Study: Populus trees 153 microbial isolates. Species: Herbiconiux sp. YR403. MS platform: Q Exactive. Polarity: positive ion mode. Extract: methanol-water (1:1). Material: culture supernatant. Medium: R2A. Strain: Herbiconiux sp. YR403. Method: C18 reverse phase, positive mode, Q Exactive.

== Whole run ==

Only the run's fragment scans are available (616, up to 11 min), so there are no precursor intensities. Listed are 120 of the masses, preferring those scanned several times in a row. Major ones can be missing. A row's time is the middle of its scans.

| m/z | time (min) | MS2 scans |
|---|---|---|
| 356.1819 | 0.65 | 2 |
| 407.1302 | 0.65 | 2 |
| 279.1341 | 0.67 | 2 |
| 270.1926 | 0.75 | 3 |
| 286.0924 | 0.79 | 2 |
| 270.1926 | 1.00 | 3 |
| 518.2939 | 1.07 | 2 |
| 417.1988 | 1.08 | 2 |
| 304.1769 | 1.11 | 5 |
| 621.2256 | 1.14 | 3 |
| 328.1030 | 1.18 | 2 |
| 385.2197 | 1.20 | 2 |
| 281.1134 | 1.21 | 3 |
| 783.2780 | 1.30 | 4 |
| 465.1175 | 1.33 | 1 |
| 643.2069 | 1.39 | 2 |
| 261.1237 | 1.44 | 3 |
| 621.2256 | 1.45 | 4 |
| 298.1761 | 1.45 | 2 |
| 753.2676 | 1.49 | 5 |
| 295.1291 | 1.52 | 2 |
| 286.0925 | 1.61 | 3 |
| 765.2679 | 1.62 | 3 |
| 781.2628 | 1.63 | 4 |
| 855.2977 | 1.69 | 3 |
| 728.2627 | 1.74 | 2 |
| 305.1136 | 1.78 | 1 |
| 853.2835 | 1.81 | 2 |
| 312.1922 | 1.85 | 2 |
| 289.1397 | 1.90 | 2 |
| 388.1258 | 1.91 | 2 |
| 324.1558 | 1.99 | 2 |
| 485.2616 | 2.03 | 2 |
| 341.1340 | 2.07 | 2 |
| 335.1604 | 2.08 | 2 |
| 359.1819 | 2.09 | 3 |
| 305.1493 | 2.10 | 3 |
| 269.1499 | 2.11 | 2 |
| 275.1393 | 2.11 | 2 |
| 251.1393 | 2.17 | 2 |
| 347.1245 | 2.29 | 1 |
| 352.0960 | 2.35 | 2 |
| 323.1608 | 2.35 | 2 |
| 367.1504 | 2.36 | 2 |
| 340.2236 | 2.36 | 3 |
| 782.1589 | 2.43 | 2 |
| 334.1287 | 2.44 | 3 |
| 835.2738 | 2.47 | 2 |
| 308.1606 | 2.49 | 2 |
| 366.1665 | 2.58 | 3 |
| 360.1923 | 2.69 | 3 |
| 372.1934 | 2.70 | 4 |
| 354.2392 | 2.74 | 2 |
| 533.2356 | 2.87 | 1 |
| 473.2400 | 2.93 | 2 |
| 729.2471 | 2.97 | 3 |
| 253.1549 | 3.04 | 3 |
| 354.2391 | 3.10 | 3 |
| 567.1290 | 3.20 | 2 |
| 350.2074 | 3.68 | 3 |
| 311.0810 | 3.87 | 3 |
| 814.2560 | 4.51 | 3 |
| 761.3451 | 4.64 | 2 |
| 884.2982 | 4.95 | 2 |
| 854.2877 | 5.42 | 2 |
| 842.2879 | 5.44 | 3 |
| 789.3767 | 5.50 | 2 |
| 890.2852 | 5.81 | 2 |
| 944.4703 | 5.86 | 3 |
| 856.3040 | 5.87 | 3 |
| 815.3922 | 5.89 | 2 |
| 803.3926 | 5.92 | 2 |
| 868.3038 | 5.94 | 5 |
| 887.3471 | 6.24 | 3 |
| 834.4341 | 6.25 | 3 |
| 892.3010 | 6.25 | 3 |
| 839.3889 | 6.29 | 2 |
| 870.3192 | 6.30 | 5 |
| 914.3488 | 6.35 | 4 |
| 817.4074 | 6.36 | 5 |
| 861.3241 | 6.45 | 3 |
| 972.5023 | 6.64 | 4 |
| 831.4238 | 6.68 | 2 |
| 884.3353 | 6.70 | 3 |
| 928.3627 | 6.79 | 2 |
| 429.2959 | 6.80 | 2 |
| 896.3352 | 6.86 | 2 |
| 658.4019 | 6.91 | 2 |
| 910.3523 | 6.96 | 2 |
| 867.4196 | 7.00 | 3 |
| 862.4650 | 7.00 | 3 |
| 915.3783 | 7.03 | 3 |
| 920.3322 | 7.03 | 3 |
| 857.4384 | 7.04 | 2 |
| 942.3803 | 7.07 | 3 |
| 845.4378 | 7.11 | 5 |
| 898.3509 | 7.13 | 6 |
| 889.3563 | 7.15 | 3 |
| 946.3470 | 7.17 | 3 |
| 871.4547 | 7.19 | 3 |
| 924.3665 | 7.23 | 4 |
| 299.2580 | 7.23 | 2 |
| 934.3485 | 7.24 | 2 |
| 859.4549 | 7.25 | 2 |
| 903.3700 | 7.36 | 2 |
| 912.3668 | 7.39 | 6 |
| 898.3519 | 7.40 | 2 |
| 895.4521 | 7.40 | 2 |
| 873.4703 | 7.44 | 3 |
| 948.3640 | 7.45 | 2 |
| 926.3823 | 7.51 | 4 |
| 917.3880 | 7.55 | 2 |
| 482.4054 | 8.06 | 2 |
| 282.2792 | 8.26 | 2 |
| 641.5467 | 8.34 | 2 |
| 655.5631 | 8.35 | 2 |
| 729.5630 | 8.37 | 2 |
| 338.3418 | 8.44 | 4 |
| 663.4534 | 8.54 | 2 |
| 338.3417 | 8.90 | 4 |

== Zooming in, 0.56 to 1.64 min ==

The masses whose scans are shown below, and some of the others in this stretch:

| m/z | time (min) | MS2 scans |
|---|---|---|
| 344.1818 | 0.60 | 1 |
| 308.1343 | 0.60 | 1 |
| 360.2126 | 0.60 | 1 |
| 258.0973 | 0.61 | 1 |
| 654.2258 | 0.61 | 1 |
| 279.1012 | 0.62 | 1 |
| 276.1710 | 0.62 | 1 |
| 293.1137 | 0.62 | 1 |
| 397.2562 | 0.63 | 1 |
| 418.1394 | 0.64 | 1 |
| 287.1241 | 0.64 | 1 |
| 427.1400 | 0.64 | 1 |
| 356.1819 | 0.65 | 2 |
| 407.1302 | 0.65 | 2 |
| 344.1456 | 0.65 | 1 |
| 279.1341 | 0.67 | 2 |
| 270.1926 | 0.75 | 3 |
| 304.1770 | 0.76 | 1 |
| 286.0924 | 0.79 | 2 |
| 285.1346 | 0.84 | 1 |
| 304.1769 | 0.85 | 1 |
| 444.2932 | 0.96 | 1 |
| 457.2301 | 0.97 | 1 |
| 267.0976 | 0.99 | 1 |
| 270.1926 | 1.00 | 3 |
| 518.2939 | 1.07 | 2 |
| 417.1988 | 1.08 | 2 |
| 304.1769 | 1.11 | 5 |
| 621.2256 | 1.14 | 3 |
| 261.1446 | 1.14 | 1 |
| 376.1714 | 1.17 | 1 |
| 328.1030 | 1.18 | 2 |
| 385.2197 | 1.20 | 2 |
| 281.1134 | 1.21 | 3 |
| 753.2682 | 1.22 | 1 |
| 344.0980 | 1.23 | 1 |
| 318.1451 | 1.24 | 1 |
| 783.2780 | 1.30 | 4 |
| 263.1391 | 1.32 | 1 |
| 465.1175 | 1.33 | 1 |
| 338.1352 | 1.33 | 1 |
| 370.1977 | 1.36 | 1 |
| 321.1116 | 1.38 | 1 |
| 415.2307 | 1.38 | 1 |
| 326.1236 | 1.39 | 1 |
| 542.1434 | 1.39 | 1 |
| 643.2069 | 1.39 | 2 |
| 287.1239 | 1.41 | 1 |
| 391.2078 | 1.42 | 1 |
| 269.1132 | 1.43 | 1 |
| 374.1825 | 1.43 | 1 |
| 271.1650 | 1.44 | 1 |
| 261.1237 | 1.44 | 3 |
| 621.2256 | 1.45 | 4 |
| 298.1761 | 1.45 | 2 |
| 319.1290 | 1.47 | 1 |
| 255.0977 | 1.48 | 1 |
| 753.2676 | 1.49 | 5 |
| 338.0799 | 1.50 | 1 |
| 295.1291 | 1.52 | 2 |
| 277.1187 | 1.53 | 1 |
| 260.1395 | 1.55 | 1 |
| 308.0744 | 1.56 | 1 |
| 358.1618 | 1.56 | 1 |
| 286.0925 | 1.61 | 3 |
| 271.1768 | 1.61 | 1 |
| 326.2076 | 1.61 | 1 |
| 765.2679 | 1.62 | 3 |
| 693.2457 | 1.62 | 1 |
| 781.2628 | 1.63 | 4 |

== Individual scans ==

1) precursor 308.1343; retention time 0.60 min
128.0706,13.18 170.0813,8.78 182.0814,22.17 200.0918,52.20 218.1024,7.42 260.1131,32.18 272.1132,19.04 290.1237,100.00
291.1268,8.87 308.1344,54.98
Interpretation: Tentatively CC(=O)CNC1C(O)OC(CO)C(O)C1OC(C)C(=O)O or a related isomer (C12H21NO8, [M+H]+).
Peak formulas, by exact mass: 128.0706: C6H10NO2+; 170.0813: C8H12NO3+; 182.0814: C9H12NO3+; 200.0918: C9H14NO4+; 218.1024: C9H16NO5+; 260.1131: C11H18NO6+; 272.1132: C12H18NO6+; 290.1237: C12H20NO7+; 308.1344: C12H22NO8+ precursor
Candidates for C12H21NO8 [M+H]+, with the chance of each: 0.42 CC(=O)CNC1C(O)OC(CO)C(O)C1OC(C)C(=O)O; 0.58 something else

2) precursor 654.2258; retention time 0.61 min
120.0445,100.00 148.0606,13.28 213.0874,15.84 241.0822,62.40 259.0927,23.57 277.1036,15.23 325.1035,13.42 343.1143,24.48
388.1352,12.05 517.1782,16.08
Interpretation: Ion C27H36N5O14+, likely [M+H]+ of C27H35N5O14; structure open. Likely class: Carboxylic acids and derivatives.
Peak formulas, by exact mass: 120.0445: C7H6NO+; 148.0606: C5H10NO4+; 213.0874: C9H13N2O4+; 241.0822: C10H13N2O5+; 259.0927: C10H15N2O6+; 277.1036: C10H17N2O7+; 325.1035: C14H17N2O7+; 343.1143: C14H19N2O8+; 388.1352: C15H22N3O9+; 517.1782: C20H29N4O12+
Candidates for C27H35N5O14 [M+H]+, with the chance of each: 0.22 Nc1ccc(C(=O)NC(CCC(=O)NC(CCC(=O)NC(CCC(=O)NC(CCC(=O)O)C(=O)O)C(=O)O)C(=O)O)C(=O)O)cc1 (in silico); 0.78 something else

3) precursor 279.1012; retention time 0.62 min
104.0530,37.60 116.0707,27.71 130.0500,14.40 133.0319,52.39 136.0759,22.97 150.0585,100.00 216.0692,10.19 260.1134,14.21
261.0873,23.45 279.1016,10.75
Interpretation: [M+H]+ of C10H18N2O5S; best candidate, uncertain: gamma-Glutamylmethionine, CSCCC(NC(=O)CCC(N)C(=O)O)C(=O)O.
Peak formulas, by exact mass: 104.0530: C4H10NS+; 116.0707: C5H10NO2+; 130.0500: C5H8NO3+; 133.0319: C5H9O2S+; 136.0759: C8H10NO+; 150.0585: C5H12NO2S+; 216.0692: C9H14NO3S+; 279.1016: C10H19N2O5S+ precursor
Candidates for C10H18N2O5S [M+H]+, with the chance of each: 0.53 gamma-Glutamylmethionine, CSCCC(NC(=O)CCC(N)C(=O)O)C(=O)O; 0.03 Glu-Met, CSCCC(NC(=O)C(N)CCC(=O)O)C(=O)O; 0.44 something else

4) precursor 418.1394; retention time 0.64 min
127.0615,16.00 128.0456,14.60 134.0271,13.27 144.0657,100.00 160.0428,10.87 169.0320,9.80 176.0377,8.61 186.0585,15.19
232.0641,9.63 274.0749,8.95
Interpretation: Ion C15H24N5O7S+, likely [M+H]+ of C15H23N5O7S; structure open.
Peak formulas, by exact mass: 127.0615: C4H7N4O+; 128.0456: C4H6N3O2+; 134.0271: C4H8NO2S+; 144.0657: C6H10NO3+; 160.0428: C6H10NO2S+; 169.0320: C8H9O2S+; 176.0377: C6H10NO3S+; 186.0585: C8H12NO2S+; 232.0641: C9H14NO4S+
Candidates for C15H23N5O7S [M+H]+, with the chance of each: 0.19 CC(=O)NC(CCSCC1OC(n2cnc(C(N)=O)c2N)C(O)C1O)C(=O)O (in silico); 0.81 something else

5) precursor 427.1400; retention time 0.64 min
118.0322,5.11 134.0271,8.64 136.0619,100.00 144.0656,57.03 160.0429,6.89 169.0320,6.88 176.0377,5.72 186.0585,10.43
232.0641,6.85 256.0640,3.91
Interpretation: Ion C16H23N6O6S+, likely [M+H]+ of C16H22N6O6S; structure open. Likely class: 5'-deoxyribonucleosides.
Peak formulas, by exact mass: 118.0322: C4H8NOS+; 134.0271: C4H8NO2S+; 136.0619: C5H6N5+; 144.0656: C6H10NO3+; 160.0429: C6H10NO2S+; 169.0320: C8H9O2S+; 176.0377: C6H10NO3S+; 186.0585: C8H12NO2S+; 232.0641: C9H14NO4S+
Candidates for C16H22N6O6S [M+H]+, with the chance of each: 0.21 CC(=O)NC(CCSCC1OC(n2cnc3c(N)ncnc32)C(O)C1O)C(=O)O (in silico); 0.79 something else

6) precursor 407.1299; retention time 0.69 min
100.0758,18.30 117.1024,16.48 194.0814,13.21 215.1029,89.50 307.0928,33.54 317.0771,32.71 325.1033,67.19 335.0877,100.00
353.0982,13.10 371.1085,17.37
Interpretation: Ion C15H23N2O11+, likely [M+H]+ of C15H22N2O11; structure open.
Peak formulas, by exact mass: 100.0758: C5H10NO+; 117.1024: C5H13N2O+; 194.0814: C10H12NO3+; 215.1029: C9H15N2O4+; 307.0928: C14H15N2O6+; 317.0771: C15H13N2O6+; 325.1033: C14H17N2O7+; 335.0877: C15H15N2O7+; 353.0982: C15H17N2O8+; 371.1085: C15H19N2O9+

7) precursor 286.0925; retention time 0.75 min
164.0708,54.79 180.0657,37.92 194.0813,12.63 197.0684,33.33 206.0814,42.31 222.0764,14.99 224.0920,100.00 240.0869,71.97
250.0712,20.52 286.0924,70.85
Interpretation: Ion C12H16NO7+, likely [M+H]+ of C12H15NO7; structure open.
Peak formulas, by exact mass: 164.0708: C9H10NO2+; 180.0657: C9H10NO3+; 194.0813: C10H12NO3+; 197.0684: C9H11NO4+•; 206.0814: C11H12NO3+; 222.0764: C11H12NO4+; 224.0920: C11H14NO4+; 240.0869: C11H14NO5+; 250.0712: C12H12NO5+; 286.0924: C12H16NO7+ precursor

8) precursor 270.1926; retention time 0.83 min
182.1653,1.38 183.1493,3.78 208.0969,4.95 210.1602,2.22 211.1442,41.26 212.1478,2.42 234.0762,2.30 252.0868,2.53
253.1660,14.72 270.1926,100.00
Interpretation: Ion C12H24N5O2+, likely [M+H]+ of C12H23N5O2; structure open. Likely class: Carboxylic acids and derivatives.
Peak formulas, by exact mass: 183.1493: C10H19N2O+; 210.1602: C11H20N3O+; 211.1442: C11H19N2O2+; 253.1660: C12H21N4O2+; 270.1926: C12H24N5O2+ precursor
Candidates for C12H23N5O2 [M+H]+, with the chance of each: 0.43 cyclo(L-Leu-Arg), CC(C)CC1NC(=O)C(CCCNC(=N)N)NC1=O; 0.04 CCC(C)C1NC(=O)C(CCCNC(=N)N)NC1=O (in silico); 0.53 something else

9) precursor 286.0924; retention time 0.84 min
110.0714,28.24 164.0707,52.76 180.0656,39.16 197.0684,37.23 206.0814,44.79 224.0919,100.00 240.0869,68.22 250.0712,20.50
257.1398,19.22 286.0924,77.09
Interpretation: Ion C12H16NO7+, likely [M+H]+ of C12H15NO7; structure open.
Peak formulas, by exact mass: 164.0707: C9H10NO2+; 180.0656: C9H10NO3+; 197.0684: C9H11NO4+•; 206.0814: C11H12NO3+; 224.0919: C11H14NO4+; 240.0869: C11H14NO5+; 250.0712: C12H12NO5+; 286.0924: C12H16NO7+ precursor

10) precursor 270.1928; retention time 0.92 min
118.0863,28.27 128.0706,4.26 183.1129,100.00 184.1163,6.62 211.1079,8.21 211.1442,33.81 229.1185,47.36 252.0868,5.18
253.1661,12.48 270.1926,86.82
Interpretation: Ion C12H24N5O2+, likely [M+H]+ of C12H23N5O2; structure open. Likely class: Carboxylic acids and derivatives.
Peak formulas, by exact mass: 118.0863: C5H12NO2+; 128.0706: C6H10NO2+; 183.1129: C9H15N2O2+; 211.1442: C11H19N2O2+; 253.1661: C12H21N4O2+; 270.1926: C12H24N5O2+ precursor
Candidates for C12H23N5O2 [M+H]+, with the chance of each: 0.50 cyclo(L-Leu-Arg), CC(C)CC1NC(=O)C(CCCNC(=N)N)NC1=O; 0.06 CCC(C)C1NC(=O)C(CCCNC(=N)N)NC1=O (in silico); 0.44 something else

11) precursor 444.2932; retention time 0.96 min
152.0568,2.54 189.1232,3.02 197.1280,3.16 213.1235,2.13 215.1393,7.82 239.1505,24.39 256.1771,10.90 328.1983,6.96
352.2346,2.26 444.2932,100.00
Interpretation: Tentative composition C19H38N7O5+.
Peak formulas, by exact mass: 152.0568: C5H6N5O+; 189.1232: C8H17N2O3+; 197.1280: C10H17N2O2+; 213.1235: C10H17N2O3+; 215.1393: C10H19N2O3+; 239.1505: C11H19N4O2+; 256.1771: C11H22N5O2+; 328.1983: C14H26N5O4+; 352.2346: C17H30N5O3+; 444.2932: C19H38N7O5+ precursor

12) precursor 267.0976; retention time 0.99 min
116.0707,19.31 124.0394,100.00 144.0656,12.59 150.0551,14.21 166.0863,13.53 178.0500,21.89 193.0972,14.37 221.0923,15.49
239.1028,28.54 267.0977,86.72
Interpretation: Ion C12H15N2O5+, likely [M+H]+ of C12H14N2O5; structure open. Likely class: Carboxylic acids and derivatives.
Peak formulas, by exact mass: 116.0707: C5H10NO2+; 124.0394: C6H6NO2+; 144.0656: C6H10NO3+; 150.0551: C8H8NO2+; 166.0863: C9H12NO2+; 178.0500: C9H8NO3+; 193.0972: C10H13N2O2+; 221.0923: C11H13N2O3+; 239.1028: C11H15N2O4+; 267.0977: C12H15N2O5+ precursor

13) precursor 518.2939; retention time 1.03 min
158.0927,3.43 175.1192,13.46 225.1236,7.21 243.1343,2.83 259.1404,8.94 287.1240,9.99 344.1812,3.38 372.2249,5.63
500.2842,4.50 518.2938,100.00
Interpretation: Ion C21H40N7O8+, likely [M+H]+ of C21H39N7O8; structure open.
Peak formulas, by exact mass: 158.0927: C6H12N3O2+; 175.1192: C6H15N4O2+; 225.1236: C11H17N2O3+; 243.1343: C11H19N2O4+; 259.1404: C10H19N4O4+; 287.1240: C12H19N2O6+; 344.1812: C15H26N3O6+; 372.2249: C16H30N5O5+; 500.2842: C21H38N7O7+; 518.2938: C21H40N7O8+ precursor

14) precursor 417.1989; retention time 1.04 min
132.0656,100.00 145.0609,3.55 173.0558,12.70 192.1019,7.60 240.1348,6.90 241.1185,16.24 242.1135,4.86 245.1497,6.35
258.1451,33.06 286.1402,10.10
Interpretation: Ion C17H29N4O8+, likely [M+H]+ of C17H28N4O8; structure open.
Peak formulas, by exact mass: 132.0656: C5H10NO3+; 173.0558: C6H9N2O4+; 192.1019: C11H14NO2+; 240.1348: C11H18N3O3+; 241.1185: C11H17N2O4+; 242.1135: C10H16N3O4+; 245.1497: C11H21N2O4+; 258.1451: C11H20N3O4+; 286.1402: C12H20N3O5+
Candidates for C17H28N4O8 [M+H]+, with the chance of each: 0.15 CCC(C)C(NC(=O)C(CC(=O)O)NC(=O)CN)C(=O)N1CC(O)CC1C(=O)O (in silico); 0.85 something else

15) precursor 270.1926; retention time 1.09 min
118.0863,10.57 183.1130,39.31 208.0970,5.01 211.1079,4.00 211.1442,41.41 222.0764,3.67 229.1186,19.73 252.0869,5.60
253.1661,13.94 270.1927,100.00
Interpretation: Ion C12H24N5O2+, likely [M+H]+ of C12H23N5O2; structure open. Likely class: Carboxylic acids and derivatives.
Peak formulas, by exact mass: 118.0863: C5H12NO2+; 183.1130: C9H15N2O2+; 211.1442: C11H19N2O2+; 253.1661: C12H21N4O2+; 270.1927: C12H24N5O2+ precursor
Candidates for C12H23N5O2 [M+H]+, with the chance of each: 0.50 cyclo(L-Leu-Arg), CC(C)CC1NC(=O)C(CCCNC(=N)N)NC1=O; 0.06 CCC(C)C1NC(=O)C(CCCNC(=N)N)NC1=O (in silico); 0.44 something else

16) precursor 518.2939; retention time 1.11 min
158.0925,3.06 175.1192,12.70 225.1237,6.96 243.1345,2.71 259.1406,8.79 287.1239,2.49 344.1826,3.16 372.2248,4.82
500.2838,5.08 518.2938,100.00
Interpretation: Ion C21H40N7O8+, likely [M+H]+ of C21H39N7O8; structure open.
Peak formulas, by exact mass: 158.0925: C6H12N3O2+; 175.1192: C6H15N4O2+; 225.1237: C11H17N2O3+; 243.1345: C11H19N2O4+; 259.1406: C10H19N4O4+; 287.1239: C12H19N2O6+; 344.1826: C15H26N3O6+; 372.2248: C16H30N5O5+; 500.2838: C21H38N7O7+; 518.2938: C21H40N7O8+ precursor

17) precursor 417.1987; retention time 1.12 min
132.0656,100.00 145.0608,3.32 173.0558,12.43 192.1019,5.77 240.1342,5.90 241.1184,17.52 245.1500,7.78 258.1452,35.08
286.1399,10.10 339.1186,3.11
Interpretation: Ion C17H29N4O8+, likely [M+H]+ of C17H28N4O8; structure open.
Peak formulas, by exact mass: 132.0656: C5H10NO3+; 173.0558: C6H9N2O4+; 192.1019: C11H14NO2+; 240.1342: C11H18N3O3+; 241.1184: C11H17N2O4+; 245.1500: C11H21N2O4+; 258.1452: C11H20N3O4+; 286.1399: C12H20N3O5+
Candidates for C17H28N4O8 [M+H]+, with the chance of each: 0.15 CCC(C)C(NC(=O)C(CC(=O)O)NC(=O)CN)C(=O)N1CC(O)CC1C(=O)O (in silico); 0.85 something else

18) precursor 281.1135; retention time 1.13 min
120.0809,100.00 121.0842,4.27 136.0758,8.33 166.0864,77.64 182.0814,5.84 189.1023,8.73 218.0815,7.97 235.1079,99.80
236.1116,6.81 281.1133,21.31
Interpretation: C13H16N2O5, [M+H]+: Asp-Phe or an isomer (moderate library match). NC(CC(=O)O)C(O)=NC(Cc1ccccc1)C(=O)O. (Carboxylic acids and derivatives).
Peak formulas, by exact mass: 120.0809: C8H10N+; 166.0864: C9H12NO2+; 235.1079: C12H15N2O3+; 281.1133: C13H17N2O5+ precursor

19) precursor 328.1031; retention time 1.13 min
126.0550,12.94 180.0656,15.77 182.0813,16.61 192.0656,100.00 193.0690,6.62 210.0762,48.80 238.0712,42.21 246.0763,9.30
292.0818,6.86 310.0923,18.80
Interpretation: Ion C14H18NO8+, likely [M+H]+ of C14H17NO8; structure open.
Peak formulas, by exact mass: 126.0550: C6H8NO2+; 180.0656: C9H10NO3+; 182.0813: C9H12NO3+; 192.0656: C10H10NO3+; 210.0762: C10H12NO4+; 238.0712: C11H12NO5+; 246.0763: C13H12NO4+; 292.0818: C14H14NO6+; 310.0923: C14H16NO7+

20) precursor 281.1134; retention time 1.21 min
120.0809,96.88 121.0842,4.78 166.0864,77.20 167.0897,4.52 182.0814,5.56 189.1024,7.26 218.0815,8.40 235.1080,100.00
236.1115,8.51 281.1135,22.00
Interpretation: [M+H]+ of C13H16N2O5. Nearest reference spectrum Asp-Phe, C(=O)(O)C(Cc1ccccc1)N=C(O)C(N)CC(=O)O; the fit is partial, so an isomer is as likely.
Peak formulas, by exact mass: 120.0809: C8H10N+; 166.0864: C9H12NO2+; 235.1080: C12H15N2O3+; 281.1135: C13H17N2O5+ precursor

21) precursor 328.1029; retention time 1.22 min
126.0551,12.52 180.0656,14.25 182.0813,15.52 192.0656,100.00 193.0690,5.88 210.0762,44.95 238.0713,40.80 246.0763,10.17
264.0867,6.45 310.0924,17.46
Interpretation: Ion C14H18NO8+, likely [M+H]+ of C14H17NO8; structure open.
Peak formulas, by exact mass: 126.0551: C6H8NO2+; 180.0656: C9H10NO3+; 182.0813: C9H12NO3+; 192.0656: C10H10NO3+; 210.0762: C10H12NO4+; 238.0713: C11H12NO5+; 246.0763: C13H12NO4+; 264.0867: C13H14NO5+; 310.0924: C14H16NO7+

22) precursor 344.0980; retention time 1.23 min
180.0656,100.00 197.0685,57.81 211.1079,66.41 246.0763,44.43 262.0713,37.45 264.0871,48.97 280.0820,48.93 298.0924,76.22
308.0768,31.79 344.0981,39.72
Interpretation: Ion C14H18NO9+, likely [M+H]+ of C14H17NO9; structure open.
Peak formulas, by exact mass: 180.0656: C9H10NO3+; 197.0685: C9H11NO4+•; 246.0763: C13H12NO4+; 262.0713: C13H12NO5+; 264.0871: C13H14NO5+; 280.0820: C13H14NO6+; 298.0924: C13H16NO7+; 308.0768: C14H14NO7+; 344.0981: C14H18NO9+ precursor

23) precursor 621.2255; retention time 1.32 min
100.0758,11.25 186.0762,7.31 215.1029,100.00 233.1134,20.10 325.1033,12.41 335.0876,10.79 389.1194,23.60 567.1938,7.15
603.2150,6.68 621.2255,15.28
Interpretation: Tentative composition C24H37N4O15+.
Peak formulas, by exact mass: 100.0758: C5H10NO+; 186.0762: C8H12NO4+; 215.1029: C9H15N2O4+; 233.1134: C9H17N2O5+; 325.1033: C14H17N2O7+; 335.0876: C15H15N2O7+; 389.1194: C15H21N2O10+; 567.1938: C24H31N4O12+; 603.2150: C24H35N4O14+; 621.2255: C24H37N4O15+ precursor

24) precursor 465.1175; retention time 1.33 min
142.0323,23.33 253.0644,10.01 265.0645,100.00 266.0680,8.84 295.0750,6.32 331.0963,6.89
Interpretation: Candidate ion formulas, none certain: C17H25N2O11S+ 0.15. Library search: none.

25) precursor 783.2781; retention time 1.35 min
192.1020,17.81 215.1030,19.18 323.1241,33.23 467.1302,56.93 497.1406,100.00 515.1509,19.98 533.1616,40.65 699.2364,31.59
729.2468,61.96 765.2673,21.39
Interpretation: Losses from the precursor: H2O to 765.2673, 3 H2O to 729.2468. Formula: undetermined. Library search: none.

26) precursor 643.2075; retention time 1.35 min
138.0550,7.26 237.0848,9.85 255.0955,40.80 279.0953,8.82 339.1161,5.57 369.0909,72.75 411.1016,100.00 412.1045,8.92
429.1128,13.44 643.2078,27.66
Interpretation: Tentative composition C24H36N4NaO15+.
Peak formulas, by exact mass: 138.0550: C7H8NO2+; 237.0848: C9H14N2NaO4+; 255.0955: C9H16N2NaO5+; 279.0953: C11H16N2NaO5+; 369.0909: C13H18N2NaO9+; 411.1016: C15H20N2NaO10+; 643.2078: C24H36N4NaO15+ precursor

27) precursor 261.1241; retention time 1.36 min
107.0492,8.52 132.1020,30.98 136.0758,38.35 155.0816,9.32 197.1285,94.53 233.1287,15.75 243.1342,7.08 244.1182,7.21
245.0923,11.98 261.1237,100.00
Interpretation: The ion is C14H17N2O3+.

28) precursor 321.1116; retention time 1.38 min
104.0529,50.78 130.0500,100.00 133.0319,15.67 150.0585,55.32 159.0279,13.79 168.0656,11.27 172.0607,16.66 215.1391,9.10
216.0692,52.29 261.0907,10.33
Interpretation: Ion C12H21N2O6S+, likely [M+H]+ of C12H20N2O6S; structure open. Likely class: Carboxylic acids and derivatives.
Peak formulas, by exact mass: 104.0529: C4H10NS+; 130.0500: C5H8NO3+; 133.0319: C5H9O2S+; 150.0585: C5H12NO2S+; 168.0656: C8H10NO3+; 172.0607: C7H10NO4+; 215.1391: C10H19N2O3+; 216.0692: C9H14NO3S+; 261.0907: C10H17N2O4S+
Candidates for C12H20N2O6S [M+H]+, with the chance of each: 0.22 CSCCC(NC(=O)CCC(NC(C)=O)C(=O)O)C(=O)O (in silico); 0.78 something else

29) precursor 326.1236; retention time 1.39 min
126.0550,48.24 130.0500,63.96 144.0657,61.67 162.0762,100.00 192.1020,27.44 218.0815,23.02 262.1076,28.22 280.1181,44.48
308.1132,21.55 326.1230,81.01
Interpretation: Ion C15H20NO7+, likely [M+H]+ of C15H19NO7; structure open.
Peak formulas, by exact mass: 126.0550: C6H8NO2+; 130.0500: C5H8NO3+; 144.0657: C6H10NO3+; 162.0762: C6H12NO4+; 192.1020: C11H14NO2+; 218.0815: C12H12NO3+; 262.1076: C14H16NO4+; 280.1181: C14H18NO5+; 308.1132: C15H18NO6+; 326.1230: C15H20NO7+ precursor
Candidates for C15H19NO7 [M+H]+, with the chance of each: 0.32 O=C(O)CCCC(NC(Cc1ccc(O)cc1)C(=O)O)C(=O)O; 0.06 O=CC(NC(=O)C=Cc1ccc(O)cc1)C(O)C(O)C(O)CO (in silico); 0.05 O=C(O)C(Cc1ccccc1)N=CC1(O)OCC(O)C(O)C1O; 0.57 something else

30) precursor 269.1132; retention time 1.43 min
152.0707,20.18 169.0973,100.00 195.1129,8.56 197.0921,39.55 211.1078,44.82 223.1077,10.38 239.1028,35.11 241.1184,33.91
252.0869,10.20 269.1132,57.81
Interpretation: The ion is C12H17N2O5+.
Peak formulas, by exact mass: 152.0707: C8H10NO2+; 169.0973: C8H13N2O2+; 195.1129: C10H15N2O2+; 197.0921: C9H13N2O3+; 211.1078: C10H15N2O3+; 223.1077: C11H15N2O3+; 239.1028: C11H15N2O4+; 241.1184: C11H17N2O4+; 252.0869: C12H14NO5+; 269.1132: C12H17N2O5+ precursor

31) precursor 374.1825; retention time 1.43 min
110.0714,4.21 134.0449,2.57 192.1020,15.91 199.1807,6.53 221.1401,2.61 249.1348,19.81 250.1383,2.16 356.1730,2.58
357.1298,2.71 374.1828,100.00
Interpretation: Ion C18H24N5O4+, likely [M+H]+ of C18H23N5O4; structure open.
Peak formulas, by exact mass: 110.0714: C5H8N3+; 134.0449: C4H8NO4+; 192.1020: C11H14NO2+; 249.1348: C12H17N4O2+; 356.1730: C18H22N5O3+; 374.1828: C18H24N5O4+ precursor

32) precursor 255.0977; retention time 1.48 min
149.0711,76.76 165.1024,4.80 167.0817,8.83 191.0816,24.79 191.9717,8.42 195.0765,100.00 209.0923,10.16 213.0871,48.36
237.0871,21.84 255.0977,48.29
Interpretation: The ion is C11H15N2O5+. Likely class: Carboxylic acids and derivatives.
Peak formulas, by exact mass: 149.0711: C8H9N2O+; 165.1024: C9H13N2O+; 167.0817: C8H11N2O2+; 191.0816: C10H11N2O2+; 195.0765: C9H11N2O3+; 209.0923: C10H13N2O3+; 213.0871: C9H13N2O4+; 237.0871: C11H13N2O4+; 255.0977: C11H15N2O5+ precursor

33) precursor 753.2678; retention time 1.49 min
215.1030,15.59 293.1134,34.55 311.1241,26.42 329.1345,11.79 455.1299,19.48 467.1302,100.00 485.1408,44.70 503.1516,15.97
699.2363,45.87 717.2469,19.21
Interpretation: Level 4: C29H44N4O19 | [M+H]+.
Peak formulas, by exact mass: 215.1030: C9H15N2O4+; 293.1134: C14H17N2O5+; 311.1241: C14H19N2O6+; 329.1345: C14H21N2O7+; 455.1299: C19H23N2O11+; 467.1302: C20H23N2O11+; 485.1408: C20H25N2O12+; 503.1516: C20H27N2O13+; 699.2363: C29H39N4O16+; 717.2469: C29H41N4O17+

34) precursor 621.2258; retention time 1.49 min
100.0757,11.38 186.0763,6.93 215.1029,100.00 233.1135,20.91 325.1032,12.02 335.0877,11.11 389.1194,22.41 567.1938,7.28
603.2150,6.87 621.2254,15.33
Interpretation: Tentative composition C24H37N4O15+.
Peak formulas, by exact mass: 100.0757: C5H10NO+; 186.0763: C8H12NO4+; 215.1029: C9H15N2O4+; 233.1135: C9H17N2O5+; 325.1032: C14H17N2O7+; 335.0877: C15H15N2O7+; 389.1194: C15H21N2O10+; 567.1938: C24H31N4O12+; 603.2150: C24H35N4O14+; 621.2254: C24H37N4O15+ precursor

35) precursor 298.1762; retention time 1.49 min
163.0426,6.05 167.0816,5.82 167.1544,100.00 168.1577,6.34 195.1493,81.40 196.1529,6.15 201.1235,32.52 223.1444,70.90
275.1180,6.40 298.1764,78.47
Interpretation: Tentative composition C14H24N3O4+.
Peak formulas, by exact mass: 167.0816: C8H11N2O2+; 167.1544: C10H19N2+; 195.1493: C11H19N2O+; 201.1235: C9H17N2O3+; 223.1444: C12H19N2O2+; 298.1764: C14H24N3O4+ precursor

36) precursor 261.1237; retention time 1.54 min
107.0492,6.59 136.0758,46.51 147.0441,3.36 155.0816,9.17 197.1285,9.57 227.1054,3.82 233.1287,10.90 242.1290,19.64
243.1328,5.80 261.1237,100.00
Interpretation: Likely cyclo(tyrosyl-prolyl), O=C1NC(Cc2ccc(O)cc2)C(=O)N2CCCC12 or a close isomer (C14H16N2O3, [M+H]+).
Peak formulas, by exact mass: 107.0492: C7H7O+; 136.0758: C8H10NO+; 147.0441: C9H7O2+; 155.0816: C7H11N2O2+; 233.1287: C13H17N2O2+; 261.1237: C14H17N2O3+ precursor

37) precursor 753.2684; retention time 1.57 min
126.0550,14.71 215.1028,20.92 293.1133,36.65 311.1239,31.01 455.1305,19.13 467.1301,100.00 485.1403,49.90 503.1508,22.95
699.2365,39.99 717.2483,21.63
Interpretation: Losses from the precursor: 2 H2O to 717.2483, 3 H2O to 699.2365. Fragments with one fitting formula: 126.0550 C6H8NO2+. Candidate ion formulas, none certain: C29H45N4O19+ 0.10. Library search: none.

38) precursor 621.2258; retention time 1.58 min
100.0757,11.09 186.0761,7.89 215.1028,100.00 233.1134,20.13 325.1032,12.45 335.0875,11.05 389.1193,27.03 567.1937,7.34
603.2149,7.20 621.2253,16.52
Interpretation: Tentative composition C24H37N4O15+.
Peak formulas, by exact mass: 100.0757: C5H10NO+; 186.0761: C8H12NO4+; 215.1028: C9H15N2O4+; 233.1134: C9H17N2O5+; 325.1032: C14H17N2O7+; 335.0875: C15H15N2O7+; 389.1193: C15H21N2O10+; 567.1937: C24H31N4O12+; 603.2149: C24H35N4O14+; 621.2253: C24H37N4O15+ precursor

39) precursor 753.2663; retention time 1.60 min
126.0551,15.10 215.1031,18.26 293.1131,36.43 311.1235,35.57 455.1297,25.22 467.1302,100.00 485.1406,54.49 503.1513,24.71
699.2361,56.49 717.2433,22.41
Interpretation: Losses from the precursor: 3 H2O to 699.2361. Candidate ion formulas, none certain: C41H41N2O12+ 0.54. Top candidate: [M+H]+ of C41H40N2O12. Under C41H41N2O12+: fragment formulas: 717.2433 C41H37N2O10+, 699.2361 C41H35N2O9+, 503.1513 C32H23O6+, 467.1302 C20H23N2O11+, 311.1235 C14H19N2O6+, 293.1131 C14H17N2O5+, 215.1031 C9H15N2O4+, 126.0551 C6H8NO2+. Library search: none.

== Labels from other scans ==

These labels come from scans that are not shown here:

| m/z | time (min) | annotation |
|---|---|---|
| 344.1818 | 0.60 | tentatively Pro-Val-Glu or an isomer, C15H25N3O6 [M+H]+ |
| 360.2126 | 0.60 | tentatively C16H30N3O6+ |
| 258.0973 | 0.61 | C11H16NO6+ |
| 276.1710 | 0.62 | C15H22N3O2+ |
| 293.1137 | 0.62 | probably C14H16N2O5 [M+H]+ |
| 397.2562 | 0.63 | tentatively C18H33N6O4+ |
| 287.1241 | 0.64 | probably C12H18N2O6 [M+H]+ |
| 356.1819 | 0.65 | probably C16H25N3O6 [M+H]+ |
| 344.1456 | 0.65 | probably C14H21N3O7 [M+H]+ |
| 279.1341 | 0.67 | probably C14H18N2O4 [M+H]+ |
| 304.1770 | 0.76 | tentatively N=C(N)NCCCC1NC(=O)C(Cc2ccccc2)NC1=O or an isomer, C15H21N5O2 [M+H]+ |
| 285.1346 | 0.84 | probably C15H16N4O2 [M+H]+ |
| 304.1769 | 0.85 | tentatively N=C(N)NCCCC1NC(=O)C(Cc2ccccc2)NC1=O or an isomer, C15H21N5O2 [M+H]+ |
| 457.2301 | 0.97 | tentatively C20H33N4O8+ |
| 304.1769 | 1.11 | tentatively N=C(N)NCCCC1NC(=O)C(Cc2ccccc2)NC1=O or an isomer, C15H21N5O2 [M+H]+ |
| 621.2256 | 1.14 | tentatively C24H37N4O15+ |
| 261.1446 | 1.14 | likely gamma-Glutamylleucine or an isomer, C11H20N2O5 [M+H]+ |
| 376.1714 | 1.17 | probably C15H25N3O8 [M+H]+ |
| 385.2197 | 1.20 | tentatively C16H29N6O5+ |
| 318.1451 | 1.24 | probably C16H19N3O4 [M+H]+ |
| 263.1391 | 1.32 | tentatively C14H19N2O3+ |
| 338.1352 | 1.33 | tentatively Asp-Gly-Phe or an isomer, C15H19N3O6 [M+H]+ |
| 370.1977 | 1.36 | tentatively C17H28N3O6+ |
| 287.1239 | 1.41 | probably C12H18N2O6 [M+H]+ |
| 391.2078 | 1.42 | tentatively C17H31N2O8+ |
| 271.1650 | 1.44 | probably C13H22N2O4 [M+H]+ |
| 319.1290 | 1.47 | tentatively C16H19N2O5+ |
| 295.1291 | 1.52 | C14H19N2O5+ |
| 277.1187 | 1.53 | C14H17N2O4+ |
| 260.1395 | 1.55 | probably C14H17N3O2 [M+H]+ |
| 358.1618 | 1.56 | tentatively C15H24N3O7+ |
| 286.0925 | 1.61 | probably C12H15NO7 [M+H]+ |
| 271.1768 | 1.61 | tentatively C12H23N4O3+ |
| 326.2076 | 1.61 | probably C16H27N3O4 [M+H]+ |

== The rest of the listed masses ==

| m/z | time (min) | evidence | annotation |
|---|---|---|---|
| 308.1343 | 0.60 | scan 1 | tentatively CC(=O)CNC1C(O)OC(CO)C(O)C1OC(C)C(=O)O or an isomer, C12H21NO8 [M+H]+ |
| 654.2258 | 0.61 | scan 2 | probably C27H35N5O14 [M+H]+ |
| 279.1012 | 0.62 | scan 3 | tentatively gamma-Glutamylmethionine, C10H18N2O5S [M+H]+ |
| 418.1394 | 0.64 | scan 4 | probably C15H23N5O7S [M+H]+ |
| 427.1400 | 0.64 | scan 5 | probably C16H22N6O6S [M+H]+ |
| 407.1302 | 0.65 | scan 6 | probably C15H22N2O11 [M+H]+ |
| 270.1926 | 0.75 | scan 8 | probably C12H23N5O2 [M+H]+ |
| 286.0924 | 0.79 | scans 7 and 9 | probably C12H15NO7 [M+H]+ |
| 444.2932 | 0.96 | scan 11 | tentatively C19H38N7O5+ |
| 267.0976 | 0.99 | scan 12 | probably C12H14N2O5 [M+H]+ |
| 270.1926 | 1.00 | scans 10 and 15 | probably C12H23N5O2 [M+H]+ |
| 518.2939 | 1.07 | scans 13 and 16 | probably C21H39N7O8 [M+H]+ |
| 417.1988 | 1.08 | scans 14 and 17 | probably C17H28N4O8 [M+H]+ |
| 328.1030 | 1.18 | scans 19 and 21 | probably C14H17NO8 [M+H]+ |
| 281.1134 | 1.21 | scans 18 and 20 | tentatively Asp-Phe or an isomer, C13H16N2O5 [M+H]+ |
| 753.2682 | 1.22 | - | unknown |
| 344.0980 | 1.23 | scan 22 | probably C14H17NO9 [M+H]+ |
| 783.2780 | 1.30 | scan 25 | unknown |
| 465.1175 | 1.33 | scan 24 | unknown |
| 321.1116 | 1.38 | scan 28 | probably C12H20N2O6S [M+H]+ |
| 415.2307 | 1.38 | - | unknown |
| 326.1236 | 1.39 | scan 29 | probably C15H19NO7 [M+H]+ |
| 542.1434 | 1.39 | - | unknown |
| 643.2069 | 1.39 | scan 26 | tentatively C24H36N4NaO15+ |
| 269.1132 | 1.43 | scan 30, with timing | probably [M+H-H2O]+ of the molecule that gives 287.1239 (C12H18N2O6) |
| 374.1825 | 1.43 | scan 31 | probably C18H23N5O4 [M+H]+ |
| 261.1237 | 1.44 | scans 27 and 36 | likely cyclo(tyrosyl-prolyl) or an isomer, C14H16N2O3 [M+H]+ |
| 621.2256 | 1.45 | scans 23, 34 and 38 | tentatively C24H37N4O15+ |
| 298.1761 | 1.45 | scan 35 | tentatively C14H24N3O4+ |
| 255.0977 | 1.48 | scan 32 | C11H15N2O5+ |
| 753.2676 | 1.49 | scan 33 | probably C29H44N4O19 [M+H]+ |
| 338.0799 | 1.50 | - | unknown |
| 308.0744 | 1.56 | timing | probably [M+Na]+ of the molecule that gives 286.0925 (C12H15NO7) |
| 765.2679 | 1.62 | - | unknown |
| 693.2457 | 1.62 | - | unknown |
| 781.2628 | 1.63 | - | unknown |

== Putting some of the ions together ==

- At 1.41 min, 2 masses probably come from one molecule, C12H18N2O6: 287.1239 [M+H]+ and 269.1132 [M+H-H2O]+.
- At 1.61 min, 2 masses probably come from one molecule, C12H15NO7: 286.0925 [M+H]+ and 308.0744 [M+Na]+.